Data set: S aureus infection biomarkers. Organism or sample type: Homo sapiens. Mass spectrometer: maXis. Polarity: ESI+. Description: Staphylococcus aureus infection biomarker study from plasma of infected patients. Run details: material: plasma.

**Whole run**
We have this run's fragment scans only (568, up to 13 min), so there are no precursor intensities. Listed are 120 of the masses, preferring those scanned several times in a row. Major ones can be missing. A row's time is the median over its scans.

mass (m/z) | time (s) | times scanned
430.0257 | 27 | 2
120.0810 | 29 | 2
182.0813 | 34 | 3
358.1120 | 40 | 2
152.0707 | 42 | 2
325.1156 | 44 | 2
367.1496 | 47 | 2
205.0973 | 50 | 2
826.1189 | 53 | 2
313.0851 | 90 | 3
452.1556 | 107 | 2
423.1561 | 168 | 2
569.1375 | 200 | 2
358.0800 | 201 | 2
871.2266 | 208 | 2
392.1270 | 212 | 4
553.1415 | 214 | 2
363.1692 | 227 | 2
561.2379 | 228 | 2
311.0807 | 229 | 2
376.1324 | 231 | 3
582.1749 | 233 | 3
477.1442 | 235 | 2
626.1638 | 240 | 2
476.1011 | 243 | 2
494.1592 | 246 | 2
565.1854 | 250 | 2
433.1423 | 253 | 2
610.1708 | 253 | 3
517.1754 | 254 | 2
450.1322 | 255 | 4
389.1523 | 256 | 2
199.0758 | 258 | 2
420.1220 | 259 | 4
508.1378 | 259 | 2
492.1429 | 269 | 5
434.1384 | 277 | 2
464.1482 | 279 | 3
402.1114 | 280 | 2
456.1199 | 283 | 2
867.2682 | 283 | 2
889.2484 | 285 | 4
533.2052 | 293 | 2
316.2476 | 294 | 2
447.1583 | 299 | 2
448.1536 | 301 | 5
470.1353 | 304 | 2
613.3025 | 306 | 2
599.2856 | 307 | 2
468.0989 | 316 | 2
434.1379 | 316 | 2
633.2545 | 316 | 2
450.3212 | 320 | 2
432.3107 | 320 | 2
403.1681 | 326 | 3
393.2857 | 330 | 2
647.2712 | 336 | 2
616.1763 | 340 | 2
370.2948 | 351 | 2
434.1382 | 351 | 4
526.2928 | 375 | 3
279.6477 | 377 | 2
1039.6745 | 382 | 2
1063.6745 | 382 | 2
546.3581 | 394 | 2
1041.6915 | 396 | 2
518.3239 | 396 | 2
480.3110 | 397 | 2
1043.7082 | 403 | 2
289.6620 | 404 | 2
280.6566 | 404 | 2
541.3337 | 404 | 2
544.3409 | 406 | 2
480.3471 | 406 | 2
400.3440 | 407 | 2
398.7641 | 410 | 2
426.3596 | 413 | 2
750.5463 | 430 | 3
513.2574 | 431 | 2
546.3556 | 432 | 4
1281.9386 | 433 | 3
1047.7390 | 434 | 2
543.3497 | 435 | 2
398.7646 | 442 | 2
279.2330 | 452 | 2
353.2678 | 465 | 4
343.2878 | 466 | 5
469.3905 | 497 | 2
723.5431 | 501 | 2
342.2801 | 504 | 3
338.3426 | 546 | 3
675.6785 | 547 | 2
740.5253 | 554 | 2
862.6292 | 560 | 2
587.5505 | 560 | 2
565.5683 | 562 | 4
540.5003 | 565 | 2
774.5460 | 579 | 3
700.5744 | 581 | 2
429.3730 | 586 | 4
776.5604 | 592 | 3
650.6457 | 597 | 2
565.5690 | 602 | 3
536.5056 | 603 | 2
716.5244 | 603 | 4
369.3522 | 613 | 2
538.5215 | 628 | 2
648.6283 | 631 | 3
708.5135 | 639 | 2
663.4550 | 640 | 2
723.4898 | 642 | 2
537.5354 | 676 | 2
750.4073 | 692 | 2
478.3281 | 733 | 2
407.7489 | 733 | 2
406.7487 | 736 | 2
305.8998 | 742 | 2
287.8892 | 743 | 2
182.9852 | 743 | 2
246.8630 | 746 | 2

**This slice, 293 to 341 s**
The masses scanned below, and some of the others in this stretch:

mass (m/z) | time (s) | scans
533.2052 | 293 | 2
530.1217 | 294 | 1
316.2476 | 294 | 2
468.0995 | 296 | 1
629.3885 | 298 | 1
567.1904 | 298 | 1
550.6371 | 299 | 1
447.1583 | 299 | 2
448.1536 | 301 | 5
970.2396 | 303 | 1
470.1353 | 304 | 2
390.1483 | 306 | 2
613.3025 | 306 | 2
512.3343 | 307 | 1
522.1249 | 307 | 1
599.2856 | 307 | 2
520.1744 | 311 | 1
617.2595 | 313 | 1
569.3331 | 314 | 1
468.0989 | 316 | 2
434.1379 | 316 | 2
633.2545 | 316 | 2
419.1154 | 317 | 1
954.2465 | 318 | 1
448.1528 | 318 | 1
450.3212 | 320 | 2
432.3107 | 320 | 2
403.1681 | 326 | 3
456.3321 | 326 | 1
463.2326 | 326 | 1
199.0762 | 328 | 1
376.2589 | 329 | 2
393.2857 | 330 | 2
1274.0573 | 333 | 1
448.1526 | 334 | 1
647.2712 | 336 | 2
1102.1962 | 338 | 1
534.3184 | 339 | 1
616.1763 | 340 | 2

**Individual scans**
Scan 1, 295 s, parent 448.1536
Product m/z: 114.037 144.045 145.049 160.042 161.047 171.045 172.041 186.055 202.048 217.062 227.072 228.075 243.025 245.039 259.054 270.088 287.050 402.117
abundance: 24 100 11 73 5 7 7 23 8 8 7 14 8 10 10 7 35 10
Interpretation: C21H26N3O6S+; most likely C21H25N3O6S as [M+H]+. No structure assigned. (p = 0.85).
Chance of each structure for C21H25N3O6S [M+H]+:
CCOC(=O)C(NC(=O)c1c(-c2ccccc2)noc1C)C1NC(C(=O)O)C(C)(C)S1 (in silico): 0.23
something else: 0.77
Peak formulas, by exact mass:
114.037 C5H8NS+
144.045 C9H6NO+
160.042 C6H10NO2S+
217.062 C11H9N2O3+
259.054 C13H11N2O2S+ (loss of C8H15NO4)
270.088 C14H12N3O3+ (loss of C7H14O3S)
287.050 C14H11N2O3S+ (loss of C7H15NO3)

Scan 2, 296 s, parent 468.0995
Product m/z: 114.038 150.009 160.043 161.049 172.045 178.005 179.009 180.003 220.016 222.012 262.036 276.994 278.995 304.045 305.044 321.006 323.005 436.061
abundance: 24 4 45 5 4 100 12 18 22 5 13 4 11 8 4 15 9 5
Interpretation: [M+H]+ of C20H22ClN3O6S; best candidate, uncertain: COC(=O)C(NC(=O)c1c(-c2ccccc2Cl)noc1C)C1NC(C(=O)O)C(C)(C)S1. (p = 0.66). Class: Carboxylic acids and derivatives.
Chance of each structure for C20H22ClN3O6S [M+H]+:
COC(=O)C(NC(=O)c1c(-c2ccccc2Cl)noc1C)C1NC(C(=O)O)C(C)(C)S1: 0.66
something else: 0.34
Peak formulas, by exact mass:
114.038 C5H8NS+
160.043 C6H10NO2S+
161.049 C6H10ClN2O+
178.005 C9H5ClNO+
278.995 C12H7O6S+ (loss of C8H16ClN3)
304.045 C18H10NO2S+

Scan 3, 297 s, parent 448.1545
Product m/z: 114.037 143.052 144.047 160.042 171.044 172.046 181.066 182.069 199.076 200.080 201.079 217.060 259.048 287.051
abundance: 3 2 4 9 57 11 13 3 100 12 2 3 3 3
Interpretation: Ion formula probably C21H26N3O6S+. (p = 0.54).
Peak formulas, by exact mass:
144.047 C6H10NOS+
160.042 C6H10NO2S+

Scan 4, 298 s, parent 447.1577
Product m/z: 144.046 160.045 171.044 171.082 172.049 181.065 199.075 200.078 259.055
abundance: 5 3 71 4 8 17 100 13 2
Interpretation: C22H27N2O6S+; most likely C22H26N2O6S as [M+H]+. No structure assigned. (p = 0.73)

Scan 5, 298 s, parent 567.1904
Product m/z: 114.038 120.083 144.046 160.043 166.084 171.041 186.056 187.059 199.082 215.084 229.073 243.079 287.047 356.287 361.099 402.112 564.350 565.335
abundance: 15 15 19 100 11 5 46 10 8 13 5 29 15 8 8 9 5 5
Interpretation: C28H31N4O7S+; most likely C28H30N4O7S as [M+H]+. No structure assigned. (p = 0.76).
Chance of each structure for C28H30N4O7S [M+H]+:
Cc1onc(-c2ccccc2)c1C(=O)NC(C(=O)NC(Cc1ccccc1)C(=O)O)C1NC(C(=O)O)C(C)(C)S1 (in silico): 0.20
something else: 0.80
Peak formulas, by exact mass:
114.038 C5H8NS+
120.083 C5H14NS+
144.046 C9H6NO+
160.043 C6H10NO2S+
171.041 C6H7N2O4+

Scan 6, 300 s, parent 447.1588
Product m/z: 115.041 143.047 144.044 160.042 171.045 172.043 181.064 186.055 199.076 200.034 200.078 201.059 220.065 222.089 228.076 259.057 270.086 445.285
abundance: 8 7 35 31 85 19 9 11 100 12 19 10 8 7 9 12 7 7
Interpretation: Ion formula probably C22H27N2O6S+. (p = 0.76). Class: Carboxylic acids and derivatives. This scan alone may not settle the call.
Peak formulas, by exact mass:
115.041 C5H7O3+
144.044 C9H6NO+
160.042 C6H10NO2S+
172.043 C7H10NO2S+
181.064 C5H13N2O3S+
186.055 C11H8NO2+
200.034 C11H6NO3+
201.059 C9H13O3S+
220.065 C8H14NO4S+

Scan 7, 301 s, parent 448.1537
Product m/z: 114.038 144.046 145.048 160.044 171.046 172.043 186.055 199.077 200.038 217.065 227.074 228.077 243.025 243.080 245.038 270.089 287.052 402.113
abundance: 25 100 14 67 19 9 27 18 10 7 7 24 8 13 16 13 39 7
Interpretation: C21H26N3O6S+; most likely C21H25N3O6S as [M+H]+. No structure assigned. (p = 0.85).
Chance of each structure for C21H25N3O6S [M+H]+:
CCOC(=O)C(NC(=O)c1c(-c2ccccc2)noc1C)C1NC(C(=O)O)C(C)(C)S1 (in silico): 0.23
something else: 0.77
Peak formulas, by exact mass:
114.038 C5H8NS+
144.046 C9H6NO+
160.044 C6H10NO2S+
171.046 C11H7O2+
172.043 C7H10NO2S+
200.038 C8H10NO3S+
227.074 C11H15O3S+
228.077 C12H10N3O2+
270.089 C14H12N3O3+ (loss of C7H14O3S)
402.113 C19H20N3O5S+ (loss of C2H6O)

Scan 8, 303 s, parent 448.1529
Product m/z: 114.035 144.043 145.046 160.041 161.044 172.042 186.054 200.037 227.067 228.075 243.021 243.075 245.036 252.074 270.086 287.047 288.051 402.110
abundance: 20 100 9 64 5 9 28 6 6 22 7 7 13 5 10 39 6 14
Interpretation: C21H26N3O6S+; most likely C21H25N3O6S as [M+H]+. No structure assigned. (p = 0.87). Class: Carboxylic acids and derivatives.
Chance of each structure for C21H25N3O6S [M+H]+:
CCOC(=O)C(NC(=O)c1c(-c2ccccc2)noc1C)C1NC(C(=O)O)C(C)(C)S1 (in silico): 0.23
something else: 0.77
Peak formulas, by exact mass:
160.041 C9H6NO2+
172.042 C7H10NO2S+
227.067 C9H11N2O5+
402.110 C19H20N3O5S+ (loss of C2H6O)

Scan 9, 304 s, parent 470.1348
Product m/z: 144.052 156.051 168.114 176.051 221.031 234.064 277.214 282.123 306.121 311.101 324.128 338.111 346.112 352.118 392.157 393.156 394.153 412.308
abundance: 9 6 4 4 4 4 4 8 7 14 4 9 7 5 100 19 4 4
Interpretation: Appears at about the same time as scan 1, and the two masses fit one molecule, C21H25N3O6S, as [M+H]+ there and [M+Na]+ here. The ion is then C21H25N3NaO6S+.
Peak formulas, by exact mass:
144.052 C6H7N3Na+
156.051 C3H10NO6+
168.114 C8H14N3O+
306.121 C16H17N3NaO2+ (loss of C5H8O4S)
338.111 C16H17N3NaO4+ (loss of C5H8O2S)
392.157 C20H23N3NaO4+ (loss of CH2O2S)

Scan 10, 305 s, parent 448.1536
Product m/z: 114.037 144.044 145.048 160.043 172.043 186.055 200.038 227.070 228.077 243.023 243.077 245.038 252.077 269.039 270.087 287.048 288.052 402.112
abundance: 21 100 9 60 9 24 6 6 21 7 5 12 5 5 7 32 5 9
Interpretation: C21H26N3O6S+; most likely C21H25N3O6S as [M+H]+. No structure assigned. (p = 0.87). Class: Carboxylic acids and derivatives.
Chance of each structure for C21H25N3O6S [M+H]+:
CCOC(=O)C(NC(=O)c1c(-c2ccccc2)noc1C)C1NC(C(=O)O)C(C)(C)S1 (in silico): 0.23
something else: 0.77
Peak formulas, by exact mass:
114.037 C5H8NS+
144.044 C9H6NO+
160.043 C6H10NO2S+
172.043 C7H10NO2S+
200.038 C8H10NO3S+
228.077 C12H10N3O2+
243.077 C13H11N2O3+
252.077 C14H10N3O2+ (loss of C7H16O4S)
269.039 C14H9N2O2S+ (loss of C7H17NO4)
270.087 C14H12N3O3+ (loss of C7H14O3S)
287.048 C14H11N2O3S+ (loss of C7H15NO3)
402.112 C19H20N3O5S+ (loss of C2H6O)

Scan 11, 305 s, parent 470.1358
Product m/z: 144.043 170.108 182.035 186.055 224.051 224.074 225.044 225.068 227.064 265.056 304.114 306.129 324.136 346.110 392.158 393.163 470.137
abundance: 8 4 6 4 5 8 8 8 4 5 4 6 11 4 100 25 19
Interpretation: Elutes with scan 1, and the two masses fit one molecule, C21H25N3O6S, as [M+H]+ there and [M+Na]+ here. So this ion is probably C21H25N3NaO6S+.
Peak formulas, by exact mass:
144.043 C7H7NNaO+
392.158 C20H23N3NaO4+ (loss of CH2O2S)
470.137 precursor

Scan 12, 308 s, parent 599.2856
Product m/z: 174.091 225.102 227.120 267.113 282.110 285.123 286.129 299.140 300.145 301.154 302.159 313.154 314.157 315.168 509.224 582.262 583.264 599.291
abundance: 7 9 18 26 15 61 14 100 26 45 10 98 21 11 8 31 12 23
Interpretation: Tentatively C=CC1=C(C)C(=Cc2[nH]c(Cc3[nH]c(C=C4NC(=O)C(C)=C4C=C)c(C)c3CCC(=O)O)c(CCC(=O)OC)c2C)NC1=O or a related isomer (C34H38N4O6, [M+H]+). (p = 0.51). Class: Tetrapyrroles and derivatives.
Chance of each structure for C34H38N4O6 [M+H]+:
C=CC1=C(C)C(=Cc2[nH]c(Cc3[nH]c(C=C4NC(=O)C(C)=C4C=C)c(C)c3CCC(=O)O)c(CCC(=O)OC)c2C)NC1=O: 0.10
C=CC1=C(C)C(=O)NC1=Cc1[nH]c(Cc2[nH]c(C=C3NC(=O)C(C)=C3C=C)c(C)c2CCC(=O)OC)c(CCC(=O)O)c1C: 0.04
something else: 0.86
Peak formulas, by exact mass:
225.102 C14H13N2O+
227.120 C14H15N2O+
267.113 C16H15N2O2+
282.110 C12H16N3O5+
299.140 C17H19N2O3+
315.168 C13H23N4O5+
509.224 C30H29N4O4+ (loss of C4H10O2)
582.262 C34H36N3O6+ (loss of NH3)
599.291 precursor

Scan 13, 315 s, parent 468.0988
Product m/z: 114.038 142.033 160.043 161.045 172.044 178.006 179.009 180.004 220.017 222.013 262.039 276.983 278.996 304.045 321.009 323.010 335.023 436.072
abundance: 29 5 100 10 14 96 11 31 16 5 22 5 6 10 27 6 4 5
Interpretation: [M+H]+ of C20H22ClN3O6S; best candidate, uncertain: COC(=O)C(NC(=O)c1c(-c2ccccc2Cl)noc1C)C1NC(C(=O)O)C(C)(C)S1. (p = 0.67).
Chance of each structure for C20H22ClN3O6S [M+H]+:
COC(=O)C(NC(=O)c1c(-c2ccccc2Cl)noc1C)C1NC(C(=O)O)C(C)(C)S1: 0.67
something else: 0.33
Peak formulas, by exact mass:
114.038 C5H8NS+
142.033 C6H8NOS+
160.043 C6H10NO2S+
172.044 C7H10NO2S+
278.996 C12H7O6S+ (loss of C8H16ClN3)
304.045 C18H10NO2S+
436.072 C19H19ClN3O5S+ (loss of CH4O)

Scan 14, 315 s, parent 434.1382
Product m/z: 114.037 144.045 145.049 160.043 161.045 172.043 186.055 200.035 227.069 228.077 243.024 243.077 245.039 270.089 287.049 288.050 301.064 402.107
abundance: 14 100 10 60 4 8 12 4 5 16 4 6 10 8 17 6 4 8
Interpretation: Tentatively COC(=O)C(NC(=O)c1c(-c2ccccc2)noc1C)C1NC(C(=O)O)C(C)(C)S1 or a related isomer (C20H23N3O6S, [M+H]+). (p = 0.52).
Chance of each structure for C20H23N3O6S [M+H]+:
COC(=O)C(NC(=O)c1c(-c2ccccc2)noc1C)C1NC(C(=O)O)C(C)(C)S1: 0.25
something else: 0.75
Peak formulas, by exact mass:
114.037 C5H8NS+
144.045 C9H6NO+
160.043 C6H10NO2S+
172.043 C7H10NO2S+
228.077 C12H10N3O2+
243.024 C12H7N2O2S+ (loss of C8H17NO4)
243.077 C13H11N2O3+ (loss of C7H13NO3S)
245.039 C12H9N2O2S+ (loss of C8H15NO4)
287.049 C14H11N2O3S+ (loss of C6H13NO3)

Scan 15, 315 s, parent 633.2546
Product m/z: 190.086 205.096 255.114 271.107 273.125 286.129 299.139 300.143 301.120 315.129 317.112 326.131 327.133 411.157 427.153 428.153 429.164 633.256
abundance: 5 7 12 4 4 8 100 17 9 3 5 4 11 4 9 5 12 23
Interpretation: Ion formula probably C33H37N4O9+. (p = 0.66).
Peak formulas, by exact mass:
190.086 C11H12NO2+
205.096 C11H13N2O2+
255.114 C15H15N2O2+
286.129 C13H20NO6+
299.139 C17H19N2O3+
301.120 C16H17N2O4+
326.131 C21H16N3O+
428.153 C26H22NO5+
633.256 precursor

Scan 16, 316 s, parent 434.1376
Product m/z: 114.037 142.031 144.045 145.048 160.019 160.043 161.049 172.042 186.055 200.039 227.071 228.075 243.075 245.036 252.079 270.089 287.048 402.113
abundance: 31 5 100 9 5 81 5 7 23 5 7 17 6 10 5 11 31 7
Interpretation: Tentatively COC(=O)C(NC(=O)c1c(-c2ccccc2)noc1C)C1NC(C(=O)O)C(C)(C)S1 or a related isomer (C20H23N3O6S, [M+H]+). (p = 0.52). Class: Carboxylic acids and derivatives.
Chance of each structure for C20H23N3O6S [M+H]+:
COC(=O)C(NC(=O)c1c(-c2ccccc2)noc1C)C1NC(C(=O)O)C(C)(C)S1: 0.25
something else: 0.75
Peak formulas, by exact mass:
114.037 C5H8NS+
142.031 C6H8NOS+
144.045 C9H6NO+
160.043 C6H10NO2S+
172.042 C7H10NO2S+
200.039 C8H10NO3S+
270.089 C14H12N3O3+ (loss of C6H12O3S)
402.113 C19H20N3O5S+ (loss of CH4O)

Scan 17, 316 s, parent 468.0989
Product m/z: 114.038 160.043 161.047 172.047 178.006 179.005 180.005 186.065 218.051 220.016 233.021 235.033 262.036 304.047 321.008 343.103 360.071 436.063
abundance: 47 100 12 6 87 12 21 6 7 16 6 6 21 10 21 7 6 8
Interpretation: [M+H]+ of C20H22ClN3O6S; best candidate, uncertain: COC(=O)C(NC(=O)c1c(-c2ccccc2Cl)noc1C)C1NC(C(=O)O)C(C)(C)S1. (p = 0.66). Class: Carboxylic acids and derivatives.
Chance of each structure for C20H22ClN3O6S [M+H]+:
COC(=O)C(NC(=O)c1c(-c2ccccc2Cl)noc1C)C1NC(C(=O)O)C(C)(C)S1: 0.66
something else: 0.34
Peak formulas, by exact mass:
114.038 C5H8NS+
160.043 C6H10NO2S+
178.006 C9H5ClNO+
179.005 C5H8ClN2OS+
262.036 C12H8NO6+
304.047 C14H11ClN3O3+ (loss of C6H12O3S)

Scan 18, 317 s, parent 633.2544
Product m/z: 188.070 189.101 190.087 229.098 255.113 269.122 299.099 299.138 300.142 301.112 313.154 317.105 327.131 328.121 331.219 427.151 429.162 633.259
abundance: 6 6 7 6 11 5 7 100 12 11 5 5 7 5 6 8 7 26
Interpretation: Ion formula probably C33H37N4O9+. This spectrum alone may not be enough to confirm it. (p = 0.69).
Peak formulas, by exact mass:
190.087 C11H12NO2+
229.098 C13H13N2O2+
255.113 C15H15N2O2+
299.099 C11H15N4O6+
327.131 C13H19N4O6+
328.121 C18H18NO5+
331.219 C23H27N2+
429.162 C17H25N4O9+
633.259 precursor

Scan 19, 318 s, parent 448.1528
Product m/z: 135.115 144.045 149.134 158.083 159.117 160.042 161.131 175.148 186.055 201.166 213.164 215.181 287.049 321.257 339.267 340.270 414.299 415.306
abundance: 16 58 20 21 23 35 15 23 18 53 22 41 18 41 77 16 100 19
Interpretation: Low-mass fragments fit 149.134 C11H17+. No confident formula. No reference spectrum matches.

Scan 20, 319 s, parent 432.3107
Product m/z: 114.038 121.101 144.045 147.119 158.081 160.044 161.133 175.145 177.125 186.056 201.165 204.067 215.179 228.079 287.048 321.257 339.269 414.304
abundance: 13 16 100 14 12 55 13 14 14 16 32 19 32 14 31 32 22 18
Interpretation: Likely Glycoursodeoxycholic acid, CC(CCC(=O)NCC(=O)O)C1CCC2C3C(O)CC4CC(O)CCC4(C)C3CCC12C or a close isomer (C26H43NO5, [M+H-H2O]+). (p = 0.77).
Peak formulas, by exact mass:
121.101 C9H13+
144.045 C9H6NO+
147.119 C11H15+
158.081 C7H12NO3+
161.133 C12H17+
186.056 C11H8NO2+
201.165 C15H21+
204.067 C11H10NO3+
215.179 C16H23+
321.257 C24H33+
339.269 C24H35O+ (loss of C2H7NO3)
414.304 C26H40NO3+ (loss of H2O)

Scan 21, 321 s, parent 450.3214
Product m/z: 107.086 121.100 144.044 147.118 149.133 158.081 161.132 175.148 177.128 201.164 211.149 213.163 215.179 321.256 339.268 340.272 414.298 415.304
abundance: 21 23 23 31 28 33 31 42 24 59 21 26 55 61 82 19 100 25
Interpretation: Likely Glycoursodeoxycholic acid, CC(CCC(=O)NCC(=O)O)C1CCC2C3C(O)CC4CC(O)CCC4(C)C3CCC12C (C26H43NO5, [M+H]+). (p = 0.83).
Chance of each structure for C26H43NO5 [M+H]+:
Glycoursodeoxycholic acid, CC(CCC(=O)NCC(=O)O)C1CCC2C3C(O)CC4CC(O)CCC4(C)C3CCC12C: 0.83
glycodeoxycholic acid, CC(CCC(=O)NCC(=O)O)C1CCC2C3CCC4CC(O)CCC4(C)C3CC(O)C12C: 0.03
something else: 0.14
Peak formulas, by exact mass:
107.086 C8H11+
121.100 C9H13+
144.044 C9H6NO+
147.118 C11H15+
149.133 C11H17+
158.081 C7H12NO3+
161.132 C12H17+
175.148 C13H19+
177.128 C12H17O+
201.164 C15H21+
211.149 C16H19+
213.163 C16H21+
215.179 C16H23+
321.256 C24H33+
339.268 C24H35O+
414.298 C26H40NO3+ (loss of 2 H2O)

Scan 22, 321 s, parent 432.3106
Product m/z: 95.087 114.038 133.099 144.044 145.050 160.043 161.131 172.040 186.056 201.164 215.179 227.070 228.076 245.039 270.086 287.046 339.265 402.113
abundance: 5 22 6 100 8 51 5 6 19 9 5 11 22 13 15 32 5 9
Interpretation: Ion formula probably C26H42NO4+.

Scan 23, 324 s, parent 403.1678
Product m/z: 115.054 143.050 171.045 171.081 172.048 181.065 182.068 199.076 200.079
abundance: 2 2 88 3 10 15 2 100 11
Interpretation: Tentative formulas, best first: C24H23N2O4+, score 0.14. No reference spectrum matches.

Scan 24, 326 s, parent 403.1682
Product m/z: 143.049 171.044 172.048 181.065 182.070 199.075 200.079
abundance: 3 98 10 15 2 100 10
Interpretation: Tentative formulas, best first: C21H27N2O4S+, score 0.14. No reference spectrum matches.

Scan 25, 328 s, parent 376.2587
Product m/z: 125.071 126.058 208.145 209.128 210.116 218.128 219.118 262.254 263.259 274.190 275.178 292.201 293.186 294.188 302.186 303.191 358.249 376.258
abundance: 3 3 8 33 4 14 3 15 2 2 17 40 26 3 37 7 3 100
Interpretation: [M+H]+ of C21H33N3O3; best candidate, uncertain: CC(C)(C)C(=O)Nc1cc(NC(=O)C(C)(C)C)cc(NC(=O)C(C)(C)C)c1. (p = 0.70). Class: Benzene and substituted derivatives.
Chance of each structure for C21H33N3O3 [M+H]+:
CC(C)(C)C(=O)Nc1cc(NC(=O)C(C)(C)C)cc(NC(=O)C(C)(C)C)c1: 0.70
something else: 0.30
Peak formulas, by exact mass:
125.071 C6H9N2O+
208.145 C11H18N3O+ (loss of C10H16O2)
209.128 C11H17N2O2+ (loss of C10H17NO)
218.128 C12H16N3O+ (loss of C9H18O2)
262.254 C18H32N+ (loss of C3H2N2O3)
274.190 C16H24N3O+ (loss of C5H10O2)
275.178 C16H23N2O2+ (loss of C5H11NO)
292.201 C16H26N3O2+ (loss of C5H8O)
293.186 C16H25N2O3+ (loss of C5H9N)
302.186 C17H24N3O2+ (loss of C4H10O)
358.249 C21H32N3O2+ (loss of H2O)
376.258 precursor

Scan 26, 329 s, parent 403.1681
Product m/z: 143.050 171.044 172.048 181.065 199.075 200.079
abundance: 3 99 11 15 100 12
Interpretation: Tentative formulas, best first: C21H24FN2O5+, score 0.22; C21H27N2O4S+, score 0.10; C24H23N2O4+, score 0.09. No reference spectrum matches.

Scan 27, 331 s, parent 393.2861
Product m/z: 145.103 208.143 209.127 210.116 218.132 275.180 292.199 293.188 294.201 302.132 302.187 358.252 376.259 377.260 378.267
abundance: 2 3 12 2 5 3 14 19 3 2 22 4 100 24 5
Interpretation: Appears at about the same time as scan 25, and the two masses fit one molecule, C21H33N3O3, as [M+H]+ there and [M+NH4]+ here. [M+NH4]+ of C21H33N3O3; best candidate, uncertain: CC(C)(C)C(=O)Nc1cc(NC(=O)C(C)(C)C)cc(NC(=O)C(C)(C)C)c1. (p = 0.67).
Chance of each structure for C21H33N3O3 [M+NH4]+:
CC(C)(C)C(=O)Nc1cc(NC(=O)C(C)(C)C)cc(NC(=O)C(C)(C)C)c1: 0.67
N-[3,5-bis(2-methylbutanoylamino)phenyl]-2-methylbutanamide, CCC(C)C(=O)Nc1cc(NC(=O)C(C)CC)cc(NC(=O)C(C)CC)c1: 0.05
something else: 0.28
Peak formulas, by exact mass:
293.188 C16H25N2O3+ (loss of C5H12N2)
376.259 C21H34N3O3+ (loss of NH3)

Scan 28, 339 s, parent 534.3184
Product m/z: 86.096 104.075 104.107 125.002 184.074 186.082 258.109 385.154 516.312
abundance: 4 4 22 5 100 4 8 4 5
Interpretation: Likely the lipid PC 18:2 (C26H48NO8P, [M+H]+). (p = 0.90).
Peak formulas, by exact mass:
104.107 C5H14NO+
184.074 C5H15NO4P+
258.109 C8H21NO6P+
516.312 C26H47NO7P+ (loss of H2O)

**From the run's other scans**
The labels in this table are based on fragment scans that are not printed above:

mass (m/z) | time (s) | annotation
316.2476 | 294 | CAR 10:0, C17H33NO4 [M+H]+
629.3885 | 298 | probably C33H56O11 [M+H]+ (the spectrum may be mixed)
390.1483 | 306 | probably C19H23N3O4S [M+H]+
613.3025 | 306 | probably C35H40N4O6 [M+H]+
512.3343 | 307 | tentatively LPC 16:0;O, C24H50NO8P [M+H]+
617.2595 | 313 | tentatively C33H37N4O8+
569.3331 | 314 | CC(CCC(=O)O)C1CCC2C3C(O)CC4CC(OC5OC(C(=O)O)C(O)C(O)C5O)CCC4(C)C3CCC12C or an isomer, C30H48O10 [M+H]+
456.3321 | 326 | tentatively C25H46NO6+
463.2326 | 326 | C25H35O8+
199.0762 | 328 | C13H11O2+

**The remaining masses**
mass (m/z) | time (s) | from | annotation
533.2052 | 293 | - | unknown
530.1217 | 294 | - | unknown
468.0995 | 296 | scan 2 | tentatively COC(=O)C(NC(=O)c1c(-c2ccccc2Cl)noc1C)C1NC(C(=O)O)C(C)(C)S1, C20H22ClN3O6S [M+H]+
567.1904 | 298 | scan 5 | probably C28H30N4O7S [M+H]+
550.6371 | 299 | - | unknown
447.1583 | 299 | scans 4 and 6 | probably C22H26N2O6S [M+H]+
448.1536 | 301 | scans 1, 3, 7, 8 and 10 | probably C21H25N3O6S [M+H]+
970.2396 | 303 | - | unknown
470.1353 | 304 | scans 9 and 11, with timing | probably [M+Na]+ of the molecule that gives 448.1536 (C21H25N3O6S)
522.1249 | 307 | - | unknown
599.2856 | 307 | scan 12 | tentatively C=CC1=C(C)C(=Cc2[nH]c(Cc3[nH]c(C=C4NC(=O)C(C)=C4C=C)c(C)c3CCC(=O)O)c(CCC(=O)OC)c2C)NC1=O or an isomer, C34H38N4O6 [M+H]+
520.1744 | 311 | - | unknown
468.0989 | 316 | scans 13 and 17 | tentatively COC(=O)C(NC(=O)c1c(-c2ccccc2Cl)noc1C)C1NC(C(=O)O)C(C)(C)S1, C20H22ClN3O6S [M+H]+
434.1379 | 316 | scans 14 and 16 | tentatively COC(=O)C(NC(=O)c1c(-c2ccccc2)noc1C)C1NC(C(=O)O)C(C)(C)S1 or an isomer, C20H23N3O6S [M+H]+
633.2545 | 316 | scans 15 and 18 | tentatively C33H37N4O9+
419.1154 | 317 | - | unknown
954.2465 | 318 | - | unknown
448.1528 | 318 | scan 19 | unknown
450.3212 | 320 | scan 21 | likely Glycoursodeoxycholic acid, C26H43NO5 [M+H]+
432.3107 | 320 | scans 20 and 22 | likely Glycoursodeoxycholic acid or an isomer, C26H43NO5 [M+H-H2O]+
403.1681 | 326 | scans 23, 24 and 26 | unknown
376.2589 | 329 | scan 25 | tentatively CC(C)(C)C(=O)Nc1cc(NC(=O)C(C)(C)C)cc(NC(=O)C(C)(C)C)c1, C21H33N3O3 [M+H]+, usually a lab contaminant
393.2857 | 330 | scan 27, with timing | probably [M+NH4]+ of the molecule that gives 376.2589 (C21H33N3O3), usually a lab contaminant
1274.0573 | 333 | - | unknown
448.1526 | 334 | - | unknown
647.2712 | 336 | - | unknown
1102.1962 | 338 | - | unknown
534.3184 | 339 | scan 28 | likely PC 18:2, C26H48NO8P [M+H]+
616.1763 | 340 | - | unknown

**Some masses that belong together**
- At 301 s, 2 masses probably come from one molecule, C21H25N3O6S: 448.1536 [M+H]+ and 470.1353 [M+Na]+.
- At 329 s, 2 masses probably come from one molecule, tentatively CC(C)(C)C(=O)Nc1cc(NC(=O)C(C)(C)C)cc(NC(=O)C(C)(C)C)c1 (C21H33N3O3), usually a lab contaminant: 376.2589 [M+H]+ and 393.2857 [M+NH4]+.